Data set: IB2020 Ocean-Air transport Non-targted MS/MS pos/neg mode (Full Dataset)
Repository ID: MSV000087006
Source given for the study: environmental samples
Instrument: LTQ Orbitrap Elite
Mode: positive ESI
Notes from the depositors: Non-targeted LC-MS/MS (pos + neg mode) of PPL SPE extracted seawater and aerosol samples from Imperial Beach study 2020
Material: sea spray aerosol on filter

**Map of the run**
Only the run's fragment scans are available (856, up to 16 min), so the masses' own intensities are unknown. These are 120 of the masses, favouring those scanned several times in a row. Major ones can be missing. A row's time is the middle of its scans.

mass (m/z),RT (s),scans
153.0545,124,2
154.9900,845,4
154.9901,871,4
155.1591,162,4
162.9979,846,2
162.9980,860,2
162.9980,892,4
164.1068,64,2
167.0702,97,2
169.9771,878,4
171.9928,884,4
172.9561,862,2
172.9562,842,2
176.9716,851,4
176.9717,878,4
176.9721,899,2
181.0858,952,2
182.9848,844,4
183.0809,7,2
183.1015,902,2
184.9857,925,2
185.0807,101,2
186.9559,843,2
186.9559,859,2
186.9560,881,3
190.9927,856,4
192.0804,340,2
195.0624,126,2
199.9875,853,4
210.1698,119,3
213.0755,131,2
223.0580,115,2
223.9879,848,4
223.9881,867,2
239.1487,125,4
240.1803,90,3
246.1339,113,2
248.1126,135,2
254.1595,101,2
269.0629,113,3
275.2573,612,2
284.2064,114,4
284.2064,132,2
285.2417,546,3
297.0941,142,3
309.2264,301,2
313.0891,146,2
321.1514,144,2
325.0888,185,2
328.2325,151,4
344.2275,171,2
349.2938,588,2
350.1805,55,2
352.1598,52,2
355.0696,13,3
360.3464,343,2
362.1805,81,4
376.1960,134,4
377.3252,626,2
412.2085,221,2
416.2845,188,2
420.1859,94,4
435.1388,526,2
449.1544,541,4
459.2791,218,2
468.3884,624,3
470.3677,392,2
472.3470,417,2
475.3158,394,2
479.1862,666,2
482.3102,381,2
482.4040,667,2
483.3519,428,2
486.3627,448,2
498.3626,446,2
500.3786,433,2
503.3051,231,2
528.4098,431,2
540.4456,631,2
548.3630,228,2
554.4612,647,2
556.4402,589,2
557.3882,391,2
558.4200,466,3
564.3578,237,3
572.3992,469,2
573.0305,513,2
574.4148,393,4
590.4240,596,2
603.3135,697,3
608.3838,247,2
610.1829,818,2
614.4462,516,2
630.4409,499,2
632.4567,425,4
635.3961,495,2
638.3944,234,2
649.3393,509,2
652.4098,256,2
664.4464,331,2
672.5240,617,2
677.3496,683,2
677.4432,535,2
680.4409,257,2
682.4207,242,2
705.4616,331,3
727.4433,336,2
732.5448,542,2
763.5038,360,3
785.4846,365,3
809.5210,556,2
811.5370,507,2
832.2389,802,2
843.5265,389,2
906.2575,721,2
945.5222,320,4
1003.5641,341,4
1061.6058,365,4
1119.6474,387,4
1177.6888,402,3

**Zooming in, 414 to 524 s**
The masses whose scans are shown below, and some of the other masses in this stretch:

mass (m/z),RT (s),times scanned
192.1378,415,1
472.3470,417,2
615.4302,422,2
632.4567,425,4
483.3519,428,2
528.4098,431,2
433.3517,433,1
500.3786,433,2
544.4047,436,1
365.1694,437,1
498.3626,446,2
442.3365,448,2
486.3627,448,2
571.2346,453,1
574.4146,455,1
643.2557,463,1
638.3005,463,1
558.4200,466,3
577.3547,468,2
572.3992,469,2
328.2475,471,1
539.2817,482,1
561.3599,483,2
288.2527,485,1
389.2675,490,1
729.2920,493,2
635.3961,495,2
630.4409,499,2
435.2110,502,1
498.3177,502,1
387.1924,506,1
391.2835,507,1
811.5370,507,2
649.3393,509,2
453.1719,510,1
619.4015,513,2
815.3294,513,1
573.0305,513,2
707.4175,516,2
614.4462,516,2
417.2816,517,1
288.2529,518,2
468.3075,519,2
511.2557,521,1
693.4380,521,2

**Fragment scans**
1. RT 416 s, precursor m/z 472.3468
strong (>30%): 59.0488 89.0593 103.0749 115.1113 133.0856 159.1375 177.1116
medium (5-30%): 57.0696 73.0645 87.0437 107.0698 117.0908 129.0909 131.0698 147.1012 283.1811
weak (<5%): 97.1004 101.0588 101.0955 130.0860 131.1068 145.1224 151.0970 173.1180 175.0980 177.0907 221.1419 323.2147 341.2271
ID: C22H50NO9+; most likely C22H46O9 as [M+NH4]+. No structure assigned. Likely class: Organooxygen compounds.
Peak assignments:
177.1116: C8H17O4+
159.1375: C9H19O2+
147.1012: C7H15O3+
133.0856: C6H13O3+
131.0698: C6H11O3+
129.0909: C7H13O2+
117.0908: C6H13O2+
115.1113: C7H15O+
107.0698: C4H11O3+
103.0749: C5H11O2+
89.0593: C4H9O2+
87.0437: C4H7O2+
73.0645: C4H9O+
59.0488: C3H7O+
57.0696: C4H9+

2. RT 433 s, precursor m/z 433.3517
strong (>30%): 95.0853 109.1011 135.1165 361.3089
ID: C24H49O6+; most likely C24H48O6 as [M+H]+. No structure assigned.
Structure candidates for C24H48O6 [M+H]+, most likely first:
Tetrasclerol F, CCCCCCCCCC(O)C(O)CCC(O)C(O)CCCCCCCCC(=O)O (0.40)
3-(2,3-Dihydroxypropoxy)-2-hydroxypropyl stearate, CCCCCCCCCCCCCCCCCC(=O)OCC(O)COCC(O)CO (0.21)
[1,2,2,3,3-pentakis(hydroxymethyl)cyclooctadecyl]methanol, OCC1(CO)CCCCCCCCCCCCCCCC(CO)(CO)C1(CO)CO (0.03)
not listed (0.36)
Peak assignments:
361.3089: C24H41O2+
135.1165: C10H15+
109.1011: C8H13+
95.0853: C7H11+

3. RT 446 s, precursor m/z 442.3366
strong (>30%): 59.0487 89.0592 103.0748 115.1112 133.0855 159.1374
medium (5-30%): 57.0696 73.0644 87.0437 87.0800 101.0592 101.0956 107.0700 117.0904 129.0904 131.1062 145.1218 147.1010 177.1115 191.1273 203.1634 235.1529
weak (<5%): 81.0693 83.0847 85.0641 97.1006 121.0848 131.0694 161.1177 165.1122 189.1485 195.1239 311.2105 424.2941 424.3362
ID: C21H48NO8+; most likely C21H44O8 as [M+NH4]+. No structure assigned. Likely class: Organooxygen compounds.
Peak assignments:
235.1529: C11H23O5+
203.1634: C11H23O3+
191.1273: C9H19O4+
177.1115: C8H17O4+
159.1374: C9H19O2+
147.1010: C7H15O3+
145.1218: C8H17O2+
133.0855: C6H13O3+
131.1062: C7H15O2+
129.0904: C7H13O2+
117.0904: C6H13O2+
115.1112: C7H15O+
107.0700: C4H11O3+
103.0748: C5H11O2+
101.0956: C6H13O+
101.0592: C5H9O2+
89.0592: C4H9O2+
87.0800: C5H11O+
87.0437: C4H7O2+
73.0644: C4H9O+
59.0487: C3H7O+
57.0696: C4H9+

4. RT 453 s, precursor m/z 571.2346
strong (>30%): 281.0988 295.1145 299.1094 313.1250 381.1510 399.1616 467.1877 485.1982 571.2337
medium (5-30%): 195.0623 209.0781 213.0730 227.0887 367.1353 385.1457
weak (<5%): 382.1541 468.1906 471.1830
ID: C25H40NaO13+; most likely C25H40O13 as [M+Na]+. No structure assigned.
Structure candidates for C25H40O13 [M+Na]+, most likely first:
COC(=O)CC(C)OC(=O)CC(C)OC(=O)CC(C)OC(=O)CC(C)OC(=O)CC(C)OC(=O)CC(C)O (in silico) (0.11)
CCC(O)C(=O)OC(CC)C(=O)OC(CC)C(=O)OC(CC)C(=O)OC(CC)C(=O)OC(CC)C(=O)OC (0.06)
not listed (0.83)
Peak assignments:
571.2337: C25H40NaO13+ precursor
485.1982: C21H34NaO11+
467.1877: C21H32NaO10+
399.1616: C17H28NaO9+
385.1457: C16H26NaO9+
381.1510: C17H26NaO8+
367.1353: C16H24NaO8+
313.1250: C13H22NaO7+
299.1094: C12H20NaO7+
295.1145: C13H20NaO6+
281.0988: C12H18NaO6+
227.0887: C9H16NaO5+
213.0730: C8H14NaO5+
209.0781: C9H14NaO4+
195.0623: C8H12NaO4+

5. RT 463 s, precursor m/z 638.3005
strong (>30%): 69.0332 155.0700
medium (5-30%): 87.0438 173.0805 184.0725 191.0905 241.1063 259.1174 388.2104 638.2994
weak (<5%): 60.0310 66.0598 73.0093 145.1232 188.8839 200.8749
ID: [M+NH4]+ of C28H44O15, probably CC(O)CC(=O)OC(C)CC(=O)OC(C)CC(=O)OC(C)CC(=O)OC(C)CC(=O)OC(C)CC(=O)OC(C)CC(=O)O.
Structure candidates for C28H44O15 [M+NH4]+, most likely first:
CC(O)CC(=O)OC(C)CC(=O)OC(C)CC(=O)OC(C)CC(=O)OC(C)CC(=O)OC(C)CC(=O)OC(C)CC(=O)O (0.76)
not listed (0.24)
Peak assignments:
638.2994: C28H48NO15+ precursor
259.1174: C12H19O6+
241.1063: C12H17O5+
191.0905: C8H15O5+
173.0805: C8H13O4+
155.0700: C8H11O3+
87.0438: C4H7O2+
69.0332: C4H5O+

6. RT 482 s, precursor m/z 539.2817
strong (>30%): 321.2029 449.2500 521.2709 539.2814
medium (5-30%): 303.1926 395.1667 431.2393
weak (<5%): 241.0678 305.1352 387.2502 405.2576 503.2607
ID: C26H44NaO10+; most likely C26H44O10 as [M+Na]+. No structure assigned.
Peak assignments:
539.2814: C26H44NaO10+ precursor
521.2709: C26H42NaO9+
449.2500: C23H38NaO7+
431.2393: C23H36NaO6+
395.1667: C18H28NaO8+
321.2029: C17H30NaO4+
303.1926: C17H28NaO3+
241.0678: C9H14NaO6+

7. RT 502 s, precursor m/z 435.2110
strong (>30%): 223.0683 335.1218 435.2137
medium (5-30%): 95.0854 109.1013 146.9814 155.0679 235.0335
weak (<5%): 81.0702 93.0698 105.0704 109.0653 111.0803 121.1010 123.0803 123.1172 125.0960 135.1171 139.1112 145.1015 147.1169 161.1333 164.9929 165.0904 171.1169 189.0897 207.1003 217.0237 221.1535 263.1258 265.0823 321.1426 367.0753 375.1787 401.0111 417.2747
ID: Fragments with one fitting formula: 171.1169 C13H15+, 125.0960 C8H13O+, 123.0803 C8H11O+, 121.1010 C9H13+, 111.0803 C7H11O+, 109.1013 C8H13+, 95.0854 C7H11+, 93.0698 C7H9+. Formula: undetermined. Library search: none.

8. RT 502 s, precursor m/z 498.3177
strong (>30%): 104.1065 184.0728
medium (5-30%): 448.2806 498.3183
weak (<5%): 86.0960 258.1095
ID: Tentatively the lipid LPC 15:0;O (C23H48NO8P, [M+H]+).
Peak assignments:
498.3183: C23H49NO8P+ precursor
448.2806: C22H43NO6P+
184.0728: C5H15NO4P+
104.1065: C5H14NO+

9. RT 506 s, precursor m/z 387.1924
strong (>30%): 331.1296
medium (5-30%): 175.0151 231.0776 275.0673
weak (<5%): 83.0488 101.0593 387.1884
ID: Best ion formula, uncertain: C21H32KO4+. This ion alone may not settle the call.
Peak assignments:
387.1884: C21H32KO4+ precursor
331.1296: C17H24KO4+
275.0673: C13H16KO4+
231.0776: C12H16KO2+
175.0151: C8H8KO2+

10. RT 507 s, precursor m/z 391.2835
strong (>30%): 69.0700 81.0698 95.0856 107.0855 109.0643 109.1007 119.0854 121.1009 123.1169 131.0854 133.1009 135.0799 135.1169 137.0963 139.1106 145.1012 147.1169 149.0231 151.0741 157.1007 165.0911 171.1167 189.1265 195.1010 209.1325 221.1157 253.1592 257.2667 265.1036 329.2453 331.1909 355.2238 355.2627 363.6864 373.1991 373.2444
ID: The ion is C24H39O4+.
Peak assignments:
355.2627: C24H35O2+
329.2453: C22H33O2+
221.1157: C13H17O3+
209.1325: C16H17+
195.1010: C11H15O3+
189.1265: C13H17O+
171.1167: C13H15+
165.0911: C10H13O2+
157.1007: C12H13+
151.0741: C9H11O2+
149.0231: C8H5O3+
147.1169: C11H15+
145.1012: C11H13+
139.1106: C9H15O+
137.0963: C9H13O+
135.1169: C10H15+
135.0799: C9H11O+
133.1009: C10H13+
131.0854: C10H11+
123.1169: C9H15+
121.1009: C9H13+
119.0854: C9H11+
109.1007: C8H13+
109.0643: C7H9O+
107.0855: C8H11+
95.0856: C7H11+
81.0698: C6H9+
69.0700: C5H9+

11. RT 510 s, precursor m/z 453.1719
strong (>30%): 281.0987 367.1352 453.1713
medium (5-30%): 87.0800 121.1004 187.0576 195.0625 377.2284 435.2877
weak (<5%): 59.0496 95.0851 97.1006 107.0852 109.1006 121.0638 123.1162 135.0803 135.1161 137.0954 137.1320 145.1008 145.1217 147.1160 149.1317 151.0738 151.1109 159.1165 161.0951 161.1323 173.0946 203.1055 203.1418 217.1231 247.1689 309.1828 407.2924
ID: Best ion formula, uncertain: C20H30NaO10+.
Peak assignments:
453.1713: C20H30NaO10+ precursor
367.1352: C16H24NaO8+
281.0987: C12H18NaO6+
247.1689: C16H23O2+
203.1418: C14H19O+
203.1055: C13H15O2+
195.0625: C8H12NaO4+
187.0576: C6H12NaO5+
173.0946: C12H13O+
161.1323: C12H17+
161.0951: C11H13O+
159.1165: C12H15+
151.1109: C10H15O+
149.1317: C11H17+
147.1160: C11H15+
145.1217: C8H17O2+
145.1008: C11H13+
137.1320: C10H17+
137.0954: C9H13O+
135.1161: C10H15+
135.0803: C9H11O+
123.1162: C9H15+
121.1004: C9H13+
121.0638: C8H9O+
109.1006: C8H13+
107.0852: C8H11+
97.1006: C7H13+
95.0851: C7H11+
87.0800: C5H11O+
59.0496: C3H7O+

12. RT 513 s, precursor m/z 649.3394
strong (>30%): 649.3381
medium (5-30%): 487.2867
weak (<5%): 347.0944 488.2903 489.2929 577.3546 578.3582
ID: C29H54NaO14+; most likely C29H54O14 as [M+Na]+. No structure assigned.
Peak assignments:
649.3381: C29H54NaO14+ precursor
487.2867: C23H44NaO9+
347.0944: C12H20NaO10+

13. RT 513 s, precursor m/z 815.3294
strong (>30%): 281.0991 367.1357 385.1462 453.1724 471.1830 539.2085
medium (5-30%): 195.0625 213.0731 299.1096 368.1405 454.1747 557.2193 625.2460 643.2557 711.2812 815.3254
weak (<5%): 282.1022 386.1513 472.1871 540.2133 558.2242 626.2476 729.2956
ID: [M+Na]+ of C36H56O19, probably CC(O)CC(=O)OC(C)CC(=O)OC(C)CC(=O)OC(C)CC(=O)OC(C)CC(=O)OC(C)CC(=O)OC(C)CC(=O)OC(C)CC(=O)OC(C)CC(=O)O.
Structure candidates for C36H56O19 [M+Na]+, most likely first:
CC(O)CC(=O)OC(C)CC(=O)OC(C)CC(=O)OC(C)CC(=O)OC(C)CC(=O)OC(C)CC(=O)OC(C)CC(=O)OC(C)CC(=O)OC(C)CC(=O)O (0.79)
not listed (0.21)
Peak assignments:
815.3254: C36H56NaO19+ precursor
729.2956: C34H49O17+
539.2085: C24H36NaO12+
453.1724: C20H30NaO10+
385.1462: C16H26NaO9+
367.1357: C16H24NaO8+
299.1096: C12H20NaO7+
281.0991: C12H18NaO6+
213.0731: C8H14NaO5+
195.0625: C8H12NaO4+

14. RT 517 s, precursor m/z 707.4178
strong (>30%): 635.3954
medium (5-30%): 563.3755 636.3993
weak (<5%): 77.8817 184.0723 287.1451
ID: C33H64NaO14+; most likely C33H64O14 as [M+Na]+. No structure assigned. This ion alone may not settle the call.
Peak assignments:
635.3954: C30H60NaO12+

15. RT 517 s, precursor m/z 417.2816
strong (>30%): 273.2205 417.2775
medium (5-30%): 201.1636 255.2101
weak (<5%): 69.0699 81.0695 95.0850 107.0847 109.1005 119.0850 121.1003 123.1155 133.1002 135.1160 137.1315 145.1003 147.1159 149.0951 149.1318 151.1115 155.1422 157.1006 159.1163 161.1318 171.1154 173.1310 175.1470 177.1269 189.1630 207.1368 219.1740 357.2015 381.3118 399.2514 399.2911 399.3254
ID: Fragments with one fitting formula: 161.1318 C12H17+, 159.1163 C12H15+, 151.1115 C10H15O+, 147.1159 C11H15+, 135.1160 C10H15+, 121.1003 C9H13+, 119.0850 C9H11+, 109.1005 C8H13+, 107.0847 C8H11+, 95.0850 C7H11+, 81.0695 C6H9+. Ranked ion formulas (unconfirmed): C20H42NaO7+, score 0.13. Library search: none.

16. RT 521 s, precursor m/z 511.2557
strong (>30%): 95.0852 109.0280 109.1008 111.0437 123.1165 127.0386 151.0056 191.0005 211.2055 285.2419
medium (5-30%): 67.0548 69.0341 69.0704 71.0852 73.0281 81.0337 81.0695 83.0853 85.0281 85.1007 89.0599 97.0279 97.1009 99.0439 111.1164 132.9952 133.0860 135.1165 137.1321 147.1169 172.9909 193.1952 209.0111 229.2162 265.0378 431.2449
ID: Tentatively the lipid SQMG 14:0 (C23H44O11S, [M+H-H2O]+).
Peak assignments:
431.2449: C22H39O6S+
285.2419: C17H33O3+
229.2162: C14H29O2+
211.2055: C14H27O+
209.0111: C6H9O6S+
193.1952: C14H25+
191.0005: C6H7O5S+
151.0056: C4H7O4S+
147.1169: C11H15+
137.1321: C10H17+
135.1165: C10H15+
133.0860: C6H13O3+
132.9952: C4H5O3S+
127.0386: C6H7O3+
123.1165: C9H15+
111.1164: C8H15+
111.0437: C6H7O2+
109.1008: C8H13+
109.0280: C6H5O2+
99.0439: C5H7O2+
97.1009: C7H13+
97.0279: C5H5O2+
95.0852: C7H11+
89.0599: C4H9O2+
85.1007: C6H13+
85.0281: C4H5O2+
83.0853: C6H11+
81.0695: C6H9+
81.0337: C5H5O+
73.0281: C3H5O2+
71.0852: C5H11+
69.0704: C5H9+
69.0341: C4H5O+
67.0548: C5H7+

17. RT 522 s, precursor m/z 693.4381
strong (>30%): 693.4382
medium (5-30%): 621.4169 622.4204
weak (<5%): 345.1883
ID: Best ion formula, uncertain: C33H66NaO13+.
Structure candidates for C33H66O13 [M+Na]+, most likely first:
CCCCCCCCCCOCCOCCOCCOCCOCCOCCOCCOCCOCCOCCOCCC(=O)O (0.10)
CC(O)COC(C)COC(C)COC(C)COC(C)COC(C)COC(C)COC(C)COC(C)COC(C)COCCC(=O)O (0.06)
not listed (0.84)

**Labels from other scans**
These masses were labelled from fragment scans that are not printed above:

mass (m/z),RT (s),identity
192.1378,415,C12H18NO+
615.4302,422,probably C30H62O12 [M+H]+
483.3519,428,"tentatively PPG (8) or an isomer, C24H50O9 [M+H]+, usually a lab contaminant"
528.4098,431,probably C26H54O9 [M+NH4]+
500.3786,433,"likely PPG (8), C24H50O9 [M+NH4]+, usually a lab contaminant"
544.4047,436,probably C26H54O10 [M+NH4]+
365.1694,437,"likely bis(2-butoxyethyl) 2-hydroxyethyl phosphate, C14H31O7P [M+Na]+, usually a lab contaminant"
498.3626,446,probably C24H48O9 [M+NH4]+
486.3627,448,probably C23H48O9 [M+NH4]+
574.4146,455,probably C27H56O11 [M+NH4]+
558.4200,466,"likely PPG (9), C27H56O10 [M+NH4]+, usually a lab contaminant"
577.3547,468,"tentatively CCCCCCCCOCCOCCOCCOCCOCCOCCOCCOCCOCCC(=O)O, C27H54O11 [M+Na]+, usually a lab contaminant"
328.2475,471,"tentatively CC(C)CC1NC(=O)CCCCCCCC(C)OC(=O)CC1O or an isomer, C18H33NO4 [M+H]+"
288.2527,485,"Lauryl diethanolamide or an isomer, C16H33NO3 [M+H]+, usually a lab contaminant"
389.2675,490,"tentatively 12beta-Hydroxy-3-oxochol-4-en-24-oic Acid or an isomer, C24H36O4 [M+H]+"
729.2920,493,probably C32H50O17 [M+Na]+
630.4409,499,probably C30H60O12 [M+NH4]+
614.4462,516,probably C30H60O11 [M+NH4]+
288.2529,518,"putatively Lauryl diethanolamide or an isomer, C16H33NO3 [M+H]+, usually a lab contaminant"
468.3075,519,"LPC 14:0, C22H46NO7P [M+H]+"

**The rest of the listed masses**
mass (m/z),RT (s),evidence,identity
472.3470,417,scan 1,probably C22H46O9 [M+NH4]+
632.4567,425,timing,probably [M+NH4]+ of the molecule that gives 615.4302 (C30H62O12)
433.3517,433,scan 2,probably C24H48O6 [M+H]+
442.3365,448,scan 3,probably C21H44O8 [M+NH4]+
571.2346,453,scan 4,probably C25H40O13 [M+Na]+
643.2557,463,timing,"probably [M+Na]+ of the molecule that gives 638.3005 (C28H44O15), usually a lab contaminant"
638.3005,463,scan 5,"likely CC(O)CC(=O)OC(C)CC(=O)OC(C)CC(=O)OC(C)CC(=O)OC(C)CC(=O)OC(C)CC(=O)OC(C)CC(=O)O, C28H44O15 [M+NH4]+, usually a lab contaminant"
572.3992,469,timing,"probably [M+NH4]+ of the molecule that gives 577.3547 (tentatively CCCCCCCCOCCOCCOCCOCCOCCOCCOCCOCCOCCC(=O)O), usually a lab contaminant"
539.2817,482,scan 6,probably C26H44O10 [M+Na]+
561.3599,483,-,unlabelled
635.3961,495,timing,probably [M+Na]+ of the molecule that gives 630.4409 (C30H60O12)
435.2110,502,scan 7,unlabelled
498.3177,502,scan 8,"tentatively LPC 15:0;O, C23H48NO8P [M+H]+"
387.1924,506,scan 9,tentatively C21H32KO4+
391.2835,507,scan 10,C24H39O4+
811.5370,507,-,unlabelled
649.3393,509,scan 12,probably C29H54O14 [M+Na]+
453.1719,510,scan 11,tentatively C20H30NaO10+
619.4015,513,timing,probably [M+Na]+ of the molecule that gives 614.4462 (C30H60O11)
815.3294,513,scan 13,"likely CC(O)CC(=O)OC(C)CC(=O)OC(C)CC(=O)OC(C)CC(=O)OC(C)CC(=O)OC(C)CC(=O)OC(C)CC(=O)OC(C)CC(=O)OC(C)CC(=O)O, C36H56O19 [M+Na]+, usually a lab contaminant"
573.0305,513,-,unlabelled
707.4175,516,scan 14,probably C33H64O14 [M+Na]+
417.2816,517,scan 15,unlabelled
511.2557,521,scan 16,"tentatively SQMG 14:0, C23H44O11S [M+H-H2O]+"
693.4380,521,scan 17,tentatively C33H66NaO13+

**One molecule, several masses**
- At 422 s, 2 masses probably come from one molecule, C30H62O12: 615.4302 [M+H]+ and 632.4567 [M+NH4]+.
- At 463 s, 2 masses probably come from one molecule, likely CC(O)CC(=O)OC(C)CC(=O)OC(C)CC(=O)OC(C)CC(=O)OC(C)CC(=O)OC(C)CC(=O)OC(C)CC(=O)O (C28H44O15), usually a lab contaminant: 638.3005 [M+NH4]+ and 643.2557 [M+Na]+.
- At 468 s, 2 masses probably come from one molecule, tentatively CCCCCCCCOCCOCCOCCOCCOCCOCCOCCOCCOCCC(=O)O (C27H54O11), usually a lab contaminant: 577.3547 [M+Na]+ and 572.3992 [M+NH4]+.
- At 499 s, 2 masses probably come from one molecule, C30H60O12: 630.4409 [M+NH4]+ and 635.3961 [M+Na]+.
- At 516 s, 2 masses probably come from one molecule, C30H60O11: 614.4462 [M+NH4]+ and 619.4015 [M+Na]+.